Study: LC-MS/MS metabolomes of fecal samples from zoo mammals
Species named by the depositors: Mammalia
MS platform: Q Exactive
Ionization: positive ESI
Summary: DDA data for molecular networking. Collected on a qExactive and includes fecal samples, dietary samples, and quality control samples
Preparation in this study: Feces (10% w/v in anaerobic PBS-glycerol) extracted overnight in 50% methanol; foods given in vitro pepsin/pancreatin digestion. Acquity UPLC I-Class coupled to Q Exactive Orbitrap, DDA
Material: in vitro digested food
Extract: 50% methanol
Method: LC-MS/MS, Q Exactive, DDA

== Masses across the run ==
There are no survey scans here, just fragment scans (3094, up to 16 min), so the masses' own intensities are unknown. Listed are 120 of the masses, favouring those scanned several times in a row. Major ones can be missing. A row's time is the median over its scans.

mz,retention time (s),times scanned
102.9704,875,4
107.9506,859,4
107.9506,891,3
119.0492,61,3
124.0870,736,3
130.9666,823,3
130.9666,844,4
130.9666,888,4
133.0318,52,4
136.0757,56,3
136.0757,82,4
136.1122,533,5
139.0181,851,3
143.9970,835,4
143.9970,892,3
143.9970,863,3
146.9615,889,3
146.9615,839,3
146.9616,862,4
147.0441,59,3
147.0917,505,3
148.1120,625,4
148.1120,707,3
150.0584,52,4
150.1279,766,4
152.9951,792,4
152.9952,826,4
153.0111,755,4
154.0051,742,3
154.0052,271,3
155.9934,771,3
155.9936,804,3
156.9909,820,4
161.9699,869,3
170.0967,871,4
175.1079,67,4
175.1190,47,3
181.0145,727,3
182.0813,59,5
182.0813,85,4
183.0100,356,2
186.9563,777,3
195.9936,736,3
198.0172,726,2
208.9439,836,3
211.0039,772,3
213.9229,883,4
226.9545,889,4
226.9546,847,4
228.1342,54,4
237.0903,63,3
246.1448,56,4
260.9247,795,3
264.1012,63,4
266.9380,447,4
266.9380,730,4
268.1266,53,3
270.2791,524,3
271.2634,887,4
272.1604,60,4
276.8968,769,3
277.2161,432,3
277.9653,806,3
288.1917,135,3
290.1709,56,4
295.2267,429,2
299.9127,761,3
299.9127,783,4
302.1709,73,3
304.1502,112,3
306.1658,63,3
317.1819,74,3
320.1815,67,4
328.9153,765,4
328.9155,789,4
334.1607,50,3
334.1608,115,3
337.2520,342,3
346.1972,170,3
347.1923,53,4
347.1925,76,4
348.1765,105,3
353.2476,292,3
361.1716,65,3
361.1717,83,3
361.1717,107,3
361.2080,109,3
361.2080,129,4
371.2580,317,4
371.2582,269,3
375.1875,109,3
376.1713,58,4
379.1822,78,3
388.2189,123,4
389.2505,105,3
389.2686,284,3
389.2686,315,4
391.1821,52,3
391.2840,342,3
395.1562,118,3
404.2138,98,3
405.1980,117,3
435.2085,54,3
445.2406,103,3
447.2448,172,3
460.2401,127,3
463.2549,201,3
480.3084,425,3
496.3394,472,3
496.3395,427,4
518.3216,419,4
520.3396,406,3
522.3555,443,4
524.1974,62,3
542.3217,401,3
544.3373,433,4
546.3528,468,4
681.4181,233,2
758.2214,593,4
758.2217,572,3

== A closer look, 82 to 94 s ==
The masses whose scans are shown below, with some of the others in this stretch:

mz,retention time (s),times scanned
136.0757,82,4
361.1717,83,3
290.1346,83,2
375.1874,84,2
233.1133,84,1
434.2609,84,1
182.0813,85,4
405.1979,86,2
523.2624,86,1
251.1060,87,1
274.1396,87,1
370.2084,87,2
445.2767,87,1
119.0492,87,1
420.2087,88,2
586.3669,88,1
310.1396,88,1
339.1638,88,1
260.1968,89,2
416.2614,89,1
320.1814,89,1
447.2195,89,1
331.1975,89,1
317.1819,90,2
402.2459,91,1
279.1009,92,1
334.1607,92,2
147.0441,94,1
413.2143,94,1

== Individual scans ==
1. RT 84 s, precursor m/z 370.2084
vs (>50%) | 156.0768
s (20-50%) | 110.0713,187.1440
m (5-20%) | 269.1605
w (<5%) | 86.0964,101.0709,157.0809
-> [M+H]+ of C16H27N5O5; a weak lead is CC(C)CC(N)C(=O)NC(C(=O)NC(Cc1cnc[nH]1)C(=O)O)C(C)O or something close to it. Estimated probability 0.51. Class: Polypeptides.
Fragment ions: 269.1605 C12H21N4O3+ (C4H7NO2 lost); 187.1440 C9H19N2O2+ (C7H9N3O3 lost); 156.0768 C6H10N3O2+; 110.0713 C5H8N3+

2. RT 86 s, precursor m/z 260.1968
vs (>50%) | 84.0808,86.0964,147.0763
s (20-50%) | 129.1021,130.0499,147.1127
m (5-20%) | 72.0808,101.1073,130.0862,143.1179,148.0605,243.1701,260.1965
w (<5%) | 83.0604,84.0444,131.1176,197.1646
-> Ion C12H26N3O3+, likely [M+H]+ of C12H25N3O3; structure open. Estimated probability 0.99. Class: Carboxylic acids and derivatives.
Fragment ions: 260.1965 C12H26N3O3+ precursor; 243.1701 C12H23N2O3+ (NH3 lost); 147.1127 C6H15N2O2+ (C6H11NO lost); 147.0763 C5H11N2O3+ (C7H15N lost); 143.1179 C7H15N2O+ (C5H11NO2 lost); 130.0862 C6H12NO2+ (C6H14N2O lost); 130.0499 C5H8NO3+ (C7H18N2 lost); 129.1021 C6H13N2O+ (C6H13NO2 lost); 101.1073 C5H13N2+ (C7H13NO3 lost); 86.0964 C5H12N+ (C7H14N2O3 lost); 84.0808 C5H10N+ (C7H16N2O3 lost); 72.0808 C4H10N+ (C8H16N2O3 lost)
Ranked candidates for C12H25N3O3 [M+H]+: Lysyl-Isoleucine, CCC(C)C(NC(=O)C(N)CCCCN)C(=O)O 0.09; isoleucyl-lysine, CCC(C)C(N)C(=O)NC(CCCCN)C(=O)O 0.05; H-Lys-Leu-OH, CC(C)CC(NC(=O)C(N)CCCCN)C(=O)O 0.05; 6-amino-2-(2-aminohexanoylamino)hexanoic acid, CCCCC(N)C(=O)NC(CCCCN)C(=O)O 0.03; other 0.78

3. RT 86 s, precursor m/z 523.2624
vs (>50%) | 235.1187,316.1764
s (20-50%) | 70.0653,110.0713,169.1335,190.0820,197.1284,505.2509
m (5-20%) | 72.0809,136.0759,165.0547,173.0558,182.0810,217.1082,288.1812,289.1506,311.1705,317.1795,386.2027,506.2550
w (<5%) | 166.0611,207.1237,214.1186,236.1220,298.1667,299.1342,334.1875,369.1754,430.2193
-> Tentative composition C22H35N8O7+. Estimated probability 0.54.
Fragment ions: 505.2509 C22H33N8O6+ (H2O lost); 386.2027 C16H28N5O6+ (C6H7N3O lost); 316.1764 C16H22N5O2+; 311.1705 C14H23N4O4+; 298.1667 C16H20N5O+; 289.1506 C11H21N4O5+; 235.1187 C11H15N4O2+; 217.1082 C11H13N4O+; 197.1284 C10H17N2O2+; 190.0820 C6H12N3O4+; 182.0810 C9H12NO3+; 173.0558 C6H9N2O4+; 169.1335 C9H17N2O+; 165.0547 C9H9O3+; 136.0759 C8H10NO+; 110.0713 C5H8N3+; 72.0809 C4H10N+; 70.0653 C4H8N+

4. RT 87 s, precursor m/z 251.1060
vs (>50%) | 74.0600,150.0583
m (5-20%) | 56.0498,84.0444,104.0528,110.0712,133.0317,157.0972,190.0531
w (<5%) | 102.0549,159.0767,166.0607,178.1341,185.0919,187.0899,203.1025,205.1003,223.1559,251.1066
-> Putatively Thr-Met (C9H18N2O4S, [M+H]+): CSCCC(NC(=O)C(N)C(C)O)C(=O)O. Compound class: Organic acids and derivatives > Carboxylic acids and derivatives.
Fragment ions: 251.1066 C9H19N2O4S+ precursor; 205.1003 C8H17N2O2S+ (CH2O2 lost); 203.1025 C8H15N2O4+ (CH4S lost); 190.0531 C7H12NO3S+ (C2H7NO lost); 187.0899 C8H15N2OS+ (CH2O2 + H2O lost); 159.0767 C6H11N2O3+ (C3H8OS lost); 157.0972 C7H13N2O2+ (C2H6O2S lost); 150.0583 C5H12NO2S+ (*NC(CCSC)C(=O)O); 133.0317 C5H9O2S+ (*C(CCSC)C(=O)O); 104.0528 C4H10NS+ (C5H9NO4 lost); 102.0549 C4H8NO2+ (*C(=O)C(N)C(C)O); 84.0444 C4H6NO+ (C5H13NO3S lost); 74.0600 C3H8NO+ (C6H11NO3S lost); 56.0498 C3H6N+ (C6H13NO4S lost)

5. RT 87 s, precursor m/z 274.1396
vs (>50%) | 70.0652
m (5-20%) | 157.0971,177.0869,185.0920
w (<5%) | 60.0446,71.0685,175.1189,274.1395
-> Ion C11H20N3O5+, likely [M+H]+ of C11H19N3O5; structure open. Estimated probability 0.99.
Fragment ions: 274.1395 C11H20N3O5+ precursor; 185.0920 C8H13N2O3+ (C3H7NO2 lost); 177.0869 C6H13N2O4+ (C5H7NO lost); 157.0971 C7H13N2O2+ (C4H7NO3 lost); 70.0652 C4H8N+
Ranked candidates for C11H19N3O5 [M+H]+: Pro-Ser-Ala, CC(NC(=O)C(CO)NC(=O)C1CCCN1)C(=O)O 0.14; other 0.86

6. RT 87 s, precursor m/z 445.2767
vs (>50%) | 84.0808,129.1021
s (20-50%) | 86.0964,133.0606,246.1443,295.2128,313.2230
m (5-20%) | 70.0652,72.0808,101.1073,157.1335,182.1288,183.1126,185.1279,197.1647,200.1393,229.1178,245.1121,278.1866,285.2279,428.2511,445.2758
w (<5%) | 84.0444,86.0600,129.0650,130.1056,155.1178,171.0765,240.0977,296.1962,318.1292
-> Ion C19H37N6O6+, likely [M+H]+ of C19H36N6O6; structure open. Estimated probability 0.84.
Fragment ions: 445.2758 C19H37N6O6+ precursor; 428.2511 C19H34N5O6+ (NH3 lost); 313.2230 C15H29N4O3+ (C4H8N2O3 lost); 296.1962 C15H26N3O3+ (C4H11N3O3 lost); 295.2128 C15H27N4O2+ (C4H10N2O4 lost); 285.2279 C14H29N4O2+ (C5H8N2O4 lost); 278.1866 C15H24N3O2+ (C4H13N3O4 lost); 246.1443 C10H20N3O4+ (C9H17N3O2 lost); 229.1178 C10H17N2O4+; 200.1393 C9H18N3O2+; 197.1647 C11H21N2O+; 185.1279 C9H17N2O2+; 183.1126 C9H15N2O2+; 182.1288 C9H16N3O+; 157.1335 C8H17N2O+; 155.1178 C8H15N2O+; 133.0606 C4H9N2O3+; 129.1021 C6H13N2O+; 101.1073 C5H13N2+; 86.0964 C5H12N+; 86.0600 C4H8NO+; 84.0808 C5H10N+; 72.0808 C4H10N+; 70.0652 C4H8N+

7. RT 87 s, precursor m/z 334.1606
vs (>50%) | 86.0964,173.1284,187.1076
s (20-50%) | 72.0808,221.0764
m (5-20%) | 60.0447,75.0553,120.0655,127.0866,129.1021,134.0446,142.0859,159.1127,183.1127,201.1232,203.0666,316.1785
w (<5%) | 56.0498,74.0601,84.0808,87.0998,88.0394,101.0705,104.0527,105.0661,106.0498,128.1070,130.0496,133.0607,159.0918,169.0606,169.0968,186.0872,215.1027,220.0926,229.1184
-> Ion C13H24N3O7+, likely [M+H]+ of C13H23N3O7; structure open. Estimated probability 0.98. Class: Polypeptides.
Fragment ions: 221.0764 C7H13N2O6+ (C6H11NO lost); 215.1027 C9H15N2O4+ (C4H9NO3 lost); 203.0666 C7H11N2O5+ (C6H13NO2 lost); 201.1232 C9H17N2O3+ (C4H7NO4 lost); 187.1076 C8H15N2O3+ (C5H9NO4 lost); 183.1127 C9H15N2O2+ (C4H9NO5 lost); 173.1284 C8H17N2O2+ (C5H7NO5 lost); 169.0968 C8H13N2O2+ (C5H11NO5 lost); 159.1127 C7H15N2O2+ (C6H9NO5 lost); 159.0918 C10H11N2+; 142.0859 C7H12NO2+ (C6H12N2O5 lost); 134.0446 C4H8NO4+; 129.1021 C6H13N2O+; 128.1070 C7H14NO+; 127.0866 C6H11N2O+; 120.0655 C4H10NO3+; 106.0498 C3H8NO3+; 105.0661 C3H9N2O2+; 101.0705 C4H9N2O+; 86.0964 C5H12N+; 84.0808 C5H10N+; 75.0553 C2H7N2O+; 74.0601 C3H8NO+; 72.0808 C4H10N+; 60.0447 C2H6NO+
Ranked candidates for C13H23N3O7 [M+H]+: Ile-Ser-Asp, CCC(C)C(N)C(=O)NC(CO)C(=O)NC(CC(=O)O)C(=O)O 0.04; Ile-Asp-Ser, CCC(C)C(N)C(=O)NC(CC(=O)O)C(=O)NC(CO)C(=O)O 0.03; Leu-Ser-Asp, CC(C)CC(N)C(=O)NC(CO)C(=O)NC(CC(=O)O)C(=O)O 0.03; other 0.90

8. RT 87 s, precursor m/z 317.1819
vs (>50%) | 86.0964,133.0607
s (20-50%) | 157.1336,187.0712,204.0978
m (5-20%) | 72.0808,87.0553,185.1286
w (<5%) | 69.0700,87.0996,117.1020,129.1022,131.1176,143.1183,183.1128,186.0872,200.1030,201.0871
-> [M+H]+ of C13H24N4O5; a weak lead is Ile-Ala-Asn, CCC(C)C(N)C(=O)NC(C)C(=O)NC(CC(N)=O)C(=O)O or something close to it. Estimated probability 0.51. Class: Polypeptides.
Fragment ions: 204.0978 C7H14N3O4+ (C6H11NO lost); 187.0712 C7H11N2O4+ (C6H14N2O lost); 185.1286 C9H17N2O2+ (C4H8N2O3 lost); 157.1336 C8H17N2O+ (C5H8N2O4 lost); 133.0607 C4H9N2O3+ (C9H16N2O2 lost); 87.0553 C3H7N2O+; 86.0964 C5H12N+; 72.0808 C4H10N+
Ranked candidates for C13H24N4O5 [M+H]+: Ile-Ala-Asn, CCC(C)C(N)C(=O)NC(C)C(=O)NC(CC(N)=O)C(=O)O 0.41; other 0.59

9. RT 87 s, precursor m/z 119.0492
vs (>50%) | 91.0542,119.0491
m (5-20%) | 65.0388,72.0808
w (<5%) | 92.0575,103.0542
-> The ion is C8H7O+. Possibly formed in the source. Estimated probability 0.99.
Fragment ions: 119.0491 C8H7O+ precursor; 91.0542 C7H7+ (CO lost); 65.0388 C5H5+ (C3H2O lost)

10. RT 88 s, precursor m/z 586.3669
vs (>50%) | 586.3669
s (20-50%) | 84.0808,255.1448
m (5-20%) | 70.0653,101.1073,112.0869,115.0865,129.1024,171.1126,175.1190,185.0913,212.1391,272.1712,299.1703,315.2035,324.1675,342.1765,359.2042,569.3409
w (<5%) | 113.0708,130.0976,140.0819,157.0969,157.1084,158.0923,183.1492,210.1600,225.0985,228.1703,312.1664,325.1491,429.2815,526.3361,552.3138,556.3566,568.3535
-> Tentative composition C25H48N9O7+. Estimated probability 0.78.
Fragment ions: 586.3669 C25H48N9O7+ precursor; 569.3409 C25H45N8O7+ (NH3 lost); 556.3566 C24H46N9O6+ (CH2O lost); 526.3361 C24H44N7O6+ (CH4N2O lost); 429.2815 C19H37N6O5+ (C6H11N3O2 lost); 359.2042 C14H27N6O5+; 342.1765 C14H24N5O5+; 312.1664 C13H22N5O4+; 272.1712 C11H22N5O3+; 255.1448 C11H19N4O3+; 228.1703 C11H22N3O2+; 225.0985 C9H13N4O3+; 212.1391 C10H18N3O2+; 210.1600 C11H20N3O+; 185.0913 C8H13N2O3+; 183.1492 C10H19N2O+; 175.1190 C6H15N4O2+; 171.1126 C8H15N2O2+; 158.0923 C6H12N3O2+; 157.1084 C6H13N4O+; 157.0969 C7H13N2O2+; 140.0819 C6H10N3O+; 130.0976 C5H12N3O+; 129.1024 C6H13N2O+; 115.0865 C5H11N2O+; 113.0708 C5H9N2O+; 112.0869 C5H10N3+; 101.1073 C5H13N2+; 84.0808 C5H10N+; 70.0653 C4H8N+

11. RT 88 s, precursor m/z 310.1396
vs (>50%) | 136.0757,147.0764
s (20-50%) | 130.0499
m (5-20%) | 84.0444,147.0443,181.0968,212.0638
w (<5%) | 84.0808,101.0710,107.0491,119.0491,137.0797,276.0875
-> [M+H]+ of C14H19N3O5; probably tyrosylglutamine, NC(=O)CCC(NC(=O)C(N)Cc1ccc(O)cc1)C(=O)O or a near isomer. Estimated probability 0.77. Class: Carboxylic acids and derivatives.
Fragment ions: 181.0968 C9H13N2O2+ (C5H7NO3 lost); 147.0764 C5H11N2O3+ (C9H9NO2 lost); 147.0443 C9H7O2+ (C5H13N3O3 lost); 136.0757 C8H10NO+ (C6H10N2O4 lost); 130.0499 C5H8NO3+ (C9H12N2O2 lost); 107.0491 C7H7O+; 84.0444 C4H6NO+

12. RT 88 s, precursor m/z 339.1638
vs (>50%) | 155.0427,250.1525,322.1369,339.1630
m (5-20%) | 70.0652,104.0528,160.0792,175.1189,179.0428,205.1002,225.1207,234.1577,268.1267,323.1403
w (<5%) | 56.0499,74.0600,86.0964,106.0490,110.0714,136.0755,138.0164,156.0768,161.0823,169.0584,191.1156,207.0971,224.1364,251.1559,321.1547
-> Comes out with scan 8, and the two masses fit one molecule, C13H24N4O5, as [M+H]+ there and [M+Na]+ here. The ion is then C13H24N4NaO5+.
Fragment ions: 339.1630 C13H24N4NaO5+ precursor; 322.1369 C13H21N3NaO5+ (NH3 lost); 268.1267 C10H19N3NaO4+ (C3H5NO lost); 250.1525 C11H21N3NaO2+ (C2H3NO3 lost); 234.1577 C11H21N3NaO+ (C2H3NO4 lost); 225.1207 C9H18N2NaO3+ (C4H6N2O2 lost); 179.0428 C6H8N2NaO3+ (C7H16N2O2 lost); 175.1189 C6H15N4O2+ (C7H9NaO3 lost); 155.0427 C4H8N2NaO3+ (C9H16N2O2 lost); 138.0164 C4H5NNaO3+; 74.0600 C3H8NO+; 70.0652 C4H8N+

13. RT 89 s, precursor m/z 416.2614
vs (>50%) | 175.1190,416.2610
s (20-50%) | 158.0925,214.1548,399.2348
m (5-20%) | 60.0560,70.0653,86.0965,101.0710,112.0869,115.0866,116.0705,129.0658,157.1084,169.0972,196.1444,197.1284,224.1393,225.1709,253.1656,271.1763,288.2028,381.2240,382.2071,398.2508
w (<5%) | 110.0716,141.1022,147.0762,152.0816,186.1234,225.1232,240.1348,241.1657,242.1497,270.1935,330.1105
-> [M+H]+ of C17H33N7O5; a weak lead is glutaminylleucylarginine, CC(C)CC(NC(=O)C(N)CCC(N)=O)C(=O)NC(CCCN=C(N)N)C(=O)O or something close to it. Estimated probability 0.51. Class: Polypeptides.
Fragment ions: 416.2610 C17H34N7O5+ precursor; 399.2348 C17H31N6O5+ (NH3 lost); 398.2508 C17H32N7O4+ (H2O lost); 381.2240 C17H29N6O4+ (H2O + NH3 lost); 288.2028 C12H26N5O3+ (C5H8N2O2 lost); 271.1763 C12H23N4O3+ (C5H11N3O2 lost); 253.1656 C12H21N4O2+ (C5H13N3O3 lost); 242.1497 C11H20N3O3+ (C6H14N4O2 lost); 241.1657 C11H21N4O2+ (C6H13N3O3 lost); 240.1348 C11H18N3O3+ (C6H16N4O2 lost); 225.1709 C11H21N4O+ (C6H13N3O4 lost); 225.1232 C11H17N2O3+ (C6H17N5O2 lost); 224.1393 C11H18N3O2+ (C6H16N4O3 lost); 214.1548 C10H20N3O2+; 197.1284 C10H17N2O2+; 196.1444 C10H18N3O+; 186.1234 C8H16N3O2+; 175.1190 C6H15N4O2+; 169.0972 C8H13N2O2+; 158.0925 C6H12N3O2+; 157.1084 C6H13N4O+; 152.0816 C7H10N3O+; 147.0762 C5H11N2O3+; 141.1022 C7H13N2O+; 129.0658 C5H9N2O2+; 116.0705 C5H10NO2+; 115.0866 C5H11N2O+; 112.0869 C5H10N3+; 110.0716 C5H8N3+; 101.0710 C4H9N2O+; 86.0965 C5H12N+; 70.0653 C4H8N+

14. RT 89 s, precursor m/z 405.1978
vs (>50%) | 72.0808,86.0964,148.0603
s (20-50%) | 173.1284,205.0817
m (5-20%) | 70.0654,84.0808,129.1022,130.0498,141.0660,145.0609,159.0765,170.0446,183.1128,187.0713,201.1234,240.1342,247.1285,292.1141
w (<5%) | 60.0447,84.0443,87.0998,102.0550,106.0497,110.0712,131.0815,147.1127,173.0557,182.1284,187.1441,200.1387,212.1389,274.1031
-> Ion C16H29N4O8+, likely [M+H]+ of C16H28N4O8; structure open. Estimated probability 0.89. Class: Polypeptides.
Fragment ions: 292.1141 C10H18N3O7+ (C6H11NO lost); 247.1285 C10H19N2O5+ (C6H10N2O3 lost); 240.1342 C11H18N3O3+ (C5H11NO5 lost); 205.0817 C7H13N2O5+; 201.1234 C9H17N2O3+; 187.0713 C7H11N2O4+; 183.1128 C9H15N2O2+; 173.1284 C8H17N2O2+; 170.0446 C7H8NO4+; 159.0765 C6H11N2O3+; 148.0603 C5H10NO4+; 145.0609 C5H9N2O3+; 141.0660 C6H9N2O2+; 131.0815 C5H11N2O2+; 130.0498 C5H8NO3+; 129.1022 C6H13N2O+; 102.0550 C4H8NO2+; 86.0964 C5H12N+; 84.0808 C5H10N+; 84.0443 C4H6NO+; 72.0808 C4H10N+; 70.0654 C4H8N+

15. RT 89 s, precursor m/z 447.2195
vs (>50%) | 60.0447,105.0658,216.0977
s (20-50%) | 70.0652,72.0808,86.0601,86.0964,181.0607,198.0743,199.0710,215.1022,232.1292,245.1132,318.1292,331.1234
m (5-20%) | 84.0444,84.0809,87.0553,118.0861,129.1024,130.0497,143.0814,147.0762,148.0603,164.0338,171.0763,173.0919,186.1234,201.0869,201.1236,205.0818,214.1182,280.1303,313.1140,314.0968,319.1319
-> Ion C17H31N6O8+, likely [M+H]+ of C17H30N6O8; structure open. Estimated probability 0.94.
Fragment ions: 318.1292 C12H20N3O7+ (C5H11N3O lost); 314.0968 C10H14N6O6+•; 313.1140 C12H17N4O6+ (C5H14N2O2 lost); 245.1132 C10H17N2O5+; 232.1292 C9H18N3O4+; 216.0977 C8H14N3O4+; 215.1022 C9H15N2O4+; 214.1182 C9H16N3O3+; 205.0818 C7H13N2O5+; 201.1236 C9H17N2O3+; 201.0869 C8H13N2O4+; 199.0710 C8H11N2O4+; 186.1234 C8H16N3O2+; 181.0607 C8H9N2O3+; 173.0919 C7H13N2O3+; 171.0763 C7H11N2O3+; 164.0338 C8H6NO3+; 148.0603 C5H10NO4+; 147.0762 C5H11N2O3+; 143.0814 C6H11N2O2+; 130.0497 C5H8NO3+; 129.1024 C6H13N2O+; 118.0861 C5H12NO2+; 105.0658 C3H9N2O2+; 87.0553 C3H7N2O+; 86.0964 C5H12N+; 86.0601 C4H8NO+; 84.0809 C5H10N+; 84.0444 C4H6NO+; 72.0808 C4H10N+; 70.0652 C4H8N+; 60.0447 C2H6NO+
Ranked candidates for C17H30N6O8 [M+H]+: CC(C)C(NC(=O)C(CCC(N)=O)NC(=O)C(N)CO)C(=O)NC(CC(N)=O)C(=O)O (in silico) 0.14; other 0.86

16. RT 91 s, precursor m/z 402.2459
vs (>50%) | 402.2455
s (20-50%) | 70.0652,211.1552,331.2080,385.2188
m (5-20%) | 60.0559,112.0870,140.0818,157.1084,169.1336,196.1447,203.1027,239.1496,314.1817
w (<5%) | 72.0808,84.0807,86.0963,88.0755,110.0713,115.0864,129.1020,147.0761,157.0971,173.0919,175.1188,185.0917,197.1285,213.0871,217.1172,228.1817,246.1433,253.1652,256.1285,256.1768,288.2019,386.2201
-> Ion C16H32N7O5+, likely [M+H]+ of C16H31N7O5; structure open. Estimated probability 0.79.
Fragment ions: 402.2455 C16H32N7O5+ precursor; 385.2188 C16H29N6O5+ (NH3 lost); 331.2080 C13H27N6O4+ (C3H5NO lost); 314.1817 C13H24N5O4+ (C3H8N2O lost); 256.1768 C11H22N5O2+ (C5H10N2O3 lost); 256.1285 C11H18N3O4+ (C5H14N4O lost); 253.1652 C12H21N4O2+ (C4H11N3O3 lost); 239.1496 C11H19N4O2+ (C5H13N3O3 lost); 228.1817 C10H22N5O+ (C6H10N2O4 lost); 213.0871 C9H13N2O4+ (C7H19N5O lost); 211.1552 C10H19N4O+ (C6H13N3O4 lost); 203.1027 C8H15N2O4+ (C8H17N5O lost); 197.1285 C10H17N2O2+; 196.1447 C10H18N3O+; 185.0917 C8H13N2O3+; 175.1188 C6H15N4O2+; 173.0919 C7H13N2O3+; 169.1336 C9H17N2O+; 157.1084 C6H13N4O+; 157.0971 C7H13N2O2+; 147.0761 C5H11N2O3+; 140.0818 C6H10N3O+; 129.1020 C6H13N2O+; 115.0864 C5H11N2O+; 112.0870 C5H10N3+; 110.0713 C5H8N3+; 88.0755 C4H10NO+; 86.0963 C5H12N+; 72.0808 C4H10N+; 70.0652 C4H8N+
Ranked candidates for C16H31N7O5 [M+H]+: Arg-Val-Gln, CC(C)C(NC(=O)C(N)CCCN=C(N)N)C(=O)NC(CCC(N)=O)C(=O)O 0.15; Arg-Asn-Ile, CCC(C)C(NC(=O)C(CC(N)=O)NC(=O)C(N)CCCN=C(N)N)C(=O)O 0.13; Asn-Arg-Ile, CCC(C)C(NC(=O)C(CCCN=C(N)N)NC(=O)C(N)CC(N)=O)C(=O)O 0.08; Val-Arg-Gln, CC(C)C(N)C(=O)NC(CCCN=C(N)N)C(=O)NC(CCC(N)=O)C(=O)O 0.07; Arg-Ile-Asn, CCC(C)C(NC(=O)C(N)CCCN=C(N)N)C(=O)NC(CC(N)=O)C(=O)O 0.07; other 0.50

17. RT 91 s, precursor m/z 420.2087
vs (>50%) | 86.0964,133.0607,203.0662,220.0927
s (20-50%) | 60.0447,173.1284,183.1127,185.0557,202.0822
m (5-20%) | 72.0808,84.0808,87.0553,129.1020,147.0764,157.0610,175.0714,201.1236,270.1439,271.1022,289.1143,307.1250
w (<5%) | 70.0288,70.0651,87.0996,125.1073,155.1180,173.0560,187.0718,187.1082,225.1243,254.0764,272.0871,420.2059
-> Ion C16H30N5O8+, likely [M+H]+ of C16H29N5O8; structure open. Estimated probability 1.00. Class: Polypeptides.
Fragment ions: 420.2059 C16H30N5O8+ precursor; 307.1250 C10H19N4O7+ (C6H11NO lost); 289.1143 C10H17N4O6+ (C6H13NO2 lost); 272.0871 C10H14N3O6+ (C6H16N2O2 lost); 270.1439 C12H20N3O4+ (C4H10N2O4 lost); 220.0927 C7H14N3O5+; 203.0662 C7H11N2O5+; 202.0822 C7H12N3O4+; 201.1236 C9H17N2O3+; 187.1082 C8H15N2O3+; 187.0718 C7H11N2O4+; 185.0557 C7H9N2O4+; 183.1127 C9H15N2O2+; 175.0714 C6H11N2O4+; 173.1284 C8H17N2O2+; 157.0610 C6H9N2O3+; 155.1180 C8H15N2O+; 147.0764 C5H11N2O3+; 133.0607 C4H9N2O3+; 129.1020 C6H13N2O+; 87.0553 C3H7N2O+; 86.0964 C5H12N+; 84.0808 C5H10N+; 72.0808 C4H10N+; 60.0447 C2H6NO+
Ranked candidates for C16H29N5O8 [M+H]+: CC(C)CC(N)C(=O)NC(CO)C(=O)NC(CO)C(=O)NC(CC(N)=O)C(=O)O (in silico) 0.15; CCC(C)C(N)C(=O)NC(CO)C(=O)NC(CO)C(=O)NC(CC(N)=O)C(=O)O (in silico) 0.03; other 0.82

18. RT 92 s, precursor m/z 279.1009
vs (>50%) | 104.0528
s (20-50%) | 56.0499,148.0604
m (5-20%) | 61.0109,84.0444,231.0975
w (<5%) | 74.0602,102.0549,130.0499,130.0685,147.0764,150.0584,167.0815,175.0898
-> [M+H]+ of C10H18N2O5S; a weak lead is Met-Glu, CSCCC(N)C(=O)NC(CCC(=O)O)C(=O)O or something close to it. Estimated probability 0.52. Class: Carboxylic acids and derivatives.
Fragment ions: 231.0975 C9H15N2O5+ (CH4S lost); 148.0604 C5H10NO4+ (C5H9NOS lost); 130.0499 C5H8NO3+ (C5H11NO2S lost); 104.0528 C4H10NS+ (C6H9NO5 lost); 84.0444 C4H6NO+ (C6H13NO4S lost); 61.0109 C2H5S+; 56.0499 C3H6N+
Ranked candidates for C10H18N2O5S [M+H]+: Met-Glu, CSCCC(N)C(=O)NC(CCC(=O)O)C(=O)O 0.35; other 0.65

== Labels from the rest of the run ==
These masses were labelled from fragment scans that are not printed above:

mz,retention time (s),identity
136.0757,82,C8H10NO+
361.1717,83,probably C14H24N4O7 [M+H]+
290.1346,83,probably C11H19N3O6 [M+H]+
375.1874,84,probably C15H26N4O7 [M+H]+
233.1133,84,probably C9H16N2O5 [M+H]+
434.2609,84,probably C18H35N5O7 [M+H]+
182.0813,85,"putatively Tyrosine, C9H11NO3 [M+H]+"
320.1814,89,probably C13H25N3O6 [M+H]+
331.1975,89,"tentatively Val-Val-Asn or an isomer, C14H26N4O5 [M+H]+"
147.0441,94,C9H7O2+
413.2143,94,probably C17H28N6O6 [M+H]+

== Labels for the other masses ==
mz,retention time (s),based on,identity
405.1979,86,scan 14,probably C16H28N4O8 [M+H]+
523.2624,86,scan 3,tentatively C22H35N8O7+
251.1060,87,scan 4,"putatively Thr-Met, C9H18N2O4S [M+H]+"
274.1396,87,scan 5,probably C11H19N3O5 [M+H]+
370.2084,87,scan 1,"tentatively CC(C)CC(N)C(=O)NC(C(=O)NC(Cc1cnc[nH]1)C(=O)O)C(C)O or an isomer, C16H27N5O5 [M+H]+"
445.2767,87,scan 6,probably C19H36N6O6 [M+H]+
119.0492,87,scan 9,C8H7O+
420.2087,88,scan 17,probably C16H29N5O8 [M+H]+
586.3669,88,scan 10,tentatively C25H48N9O7+
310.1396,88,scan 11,"likely tyrosylglutamine or an isomer, C14H19N3O5 [M+H]+"
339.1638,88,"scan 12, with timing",probably [M+Na]+ of the molecule that gives 317.1819 (tentatively Ile-Ala-Asn or an isomer)
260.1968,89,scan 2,probably C12H25N3O3 [M+H]+
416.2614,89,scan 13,"tentatively glutaminylleucylarginine or an isomer, C17H33N7O5 [M+H]+"
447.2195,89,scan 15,probably C17H30N6O8 [M+H]+
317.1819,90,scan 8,"tentatively Ile-Ala-Asn or an isomer, C13H24N4O5 [M+H]+"
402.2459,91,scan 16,probably C16H31N7O5 [M+H]+
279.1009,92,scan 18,"tentatively Met-Glu or an isomer, C10H18N2O5S [M+H]+"
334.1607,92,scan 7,probably C13H23N3O7 [M+H]+

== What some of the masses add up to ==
- At 90 s, 2 masses probably come from one molecule, tentatively Ile-Ala-Asn or an isomer (C13H24N4O5): 317.1819 [M+H]+ and 339.1638 [M+Na]+.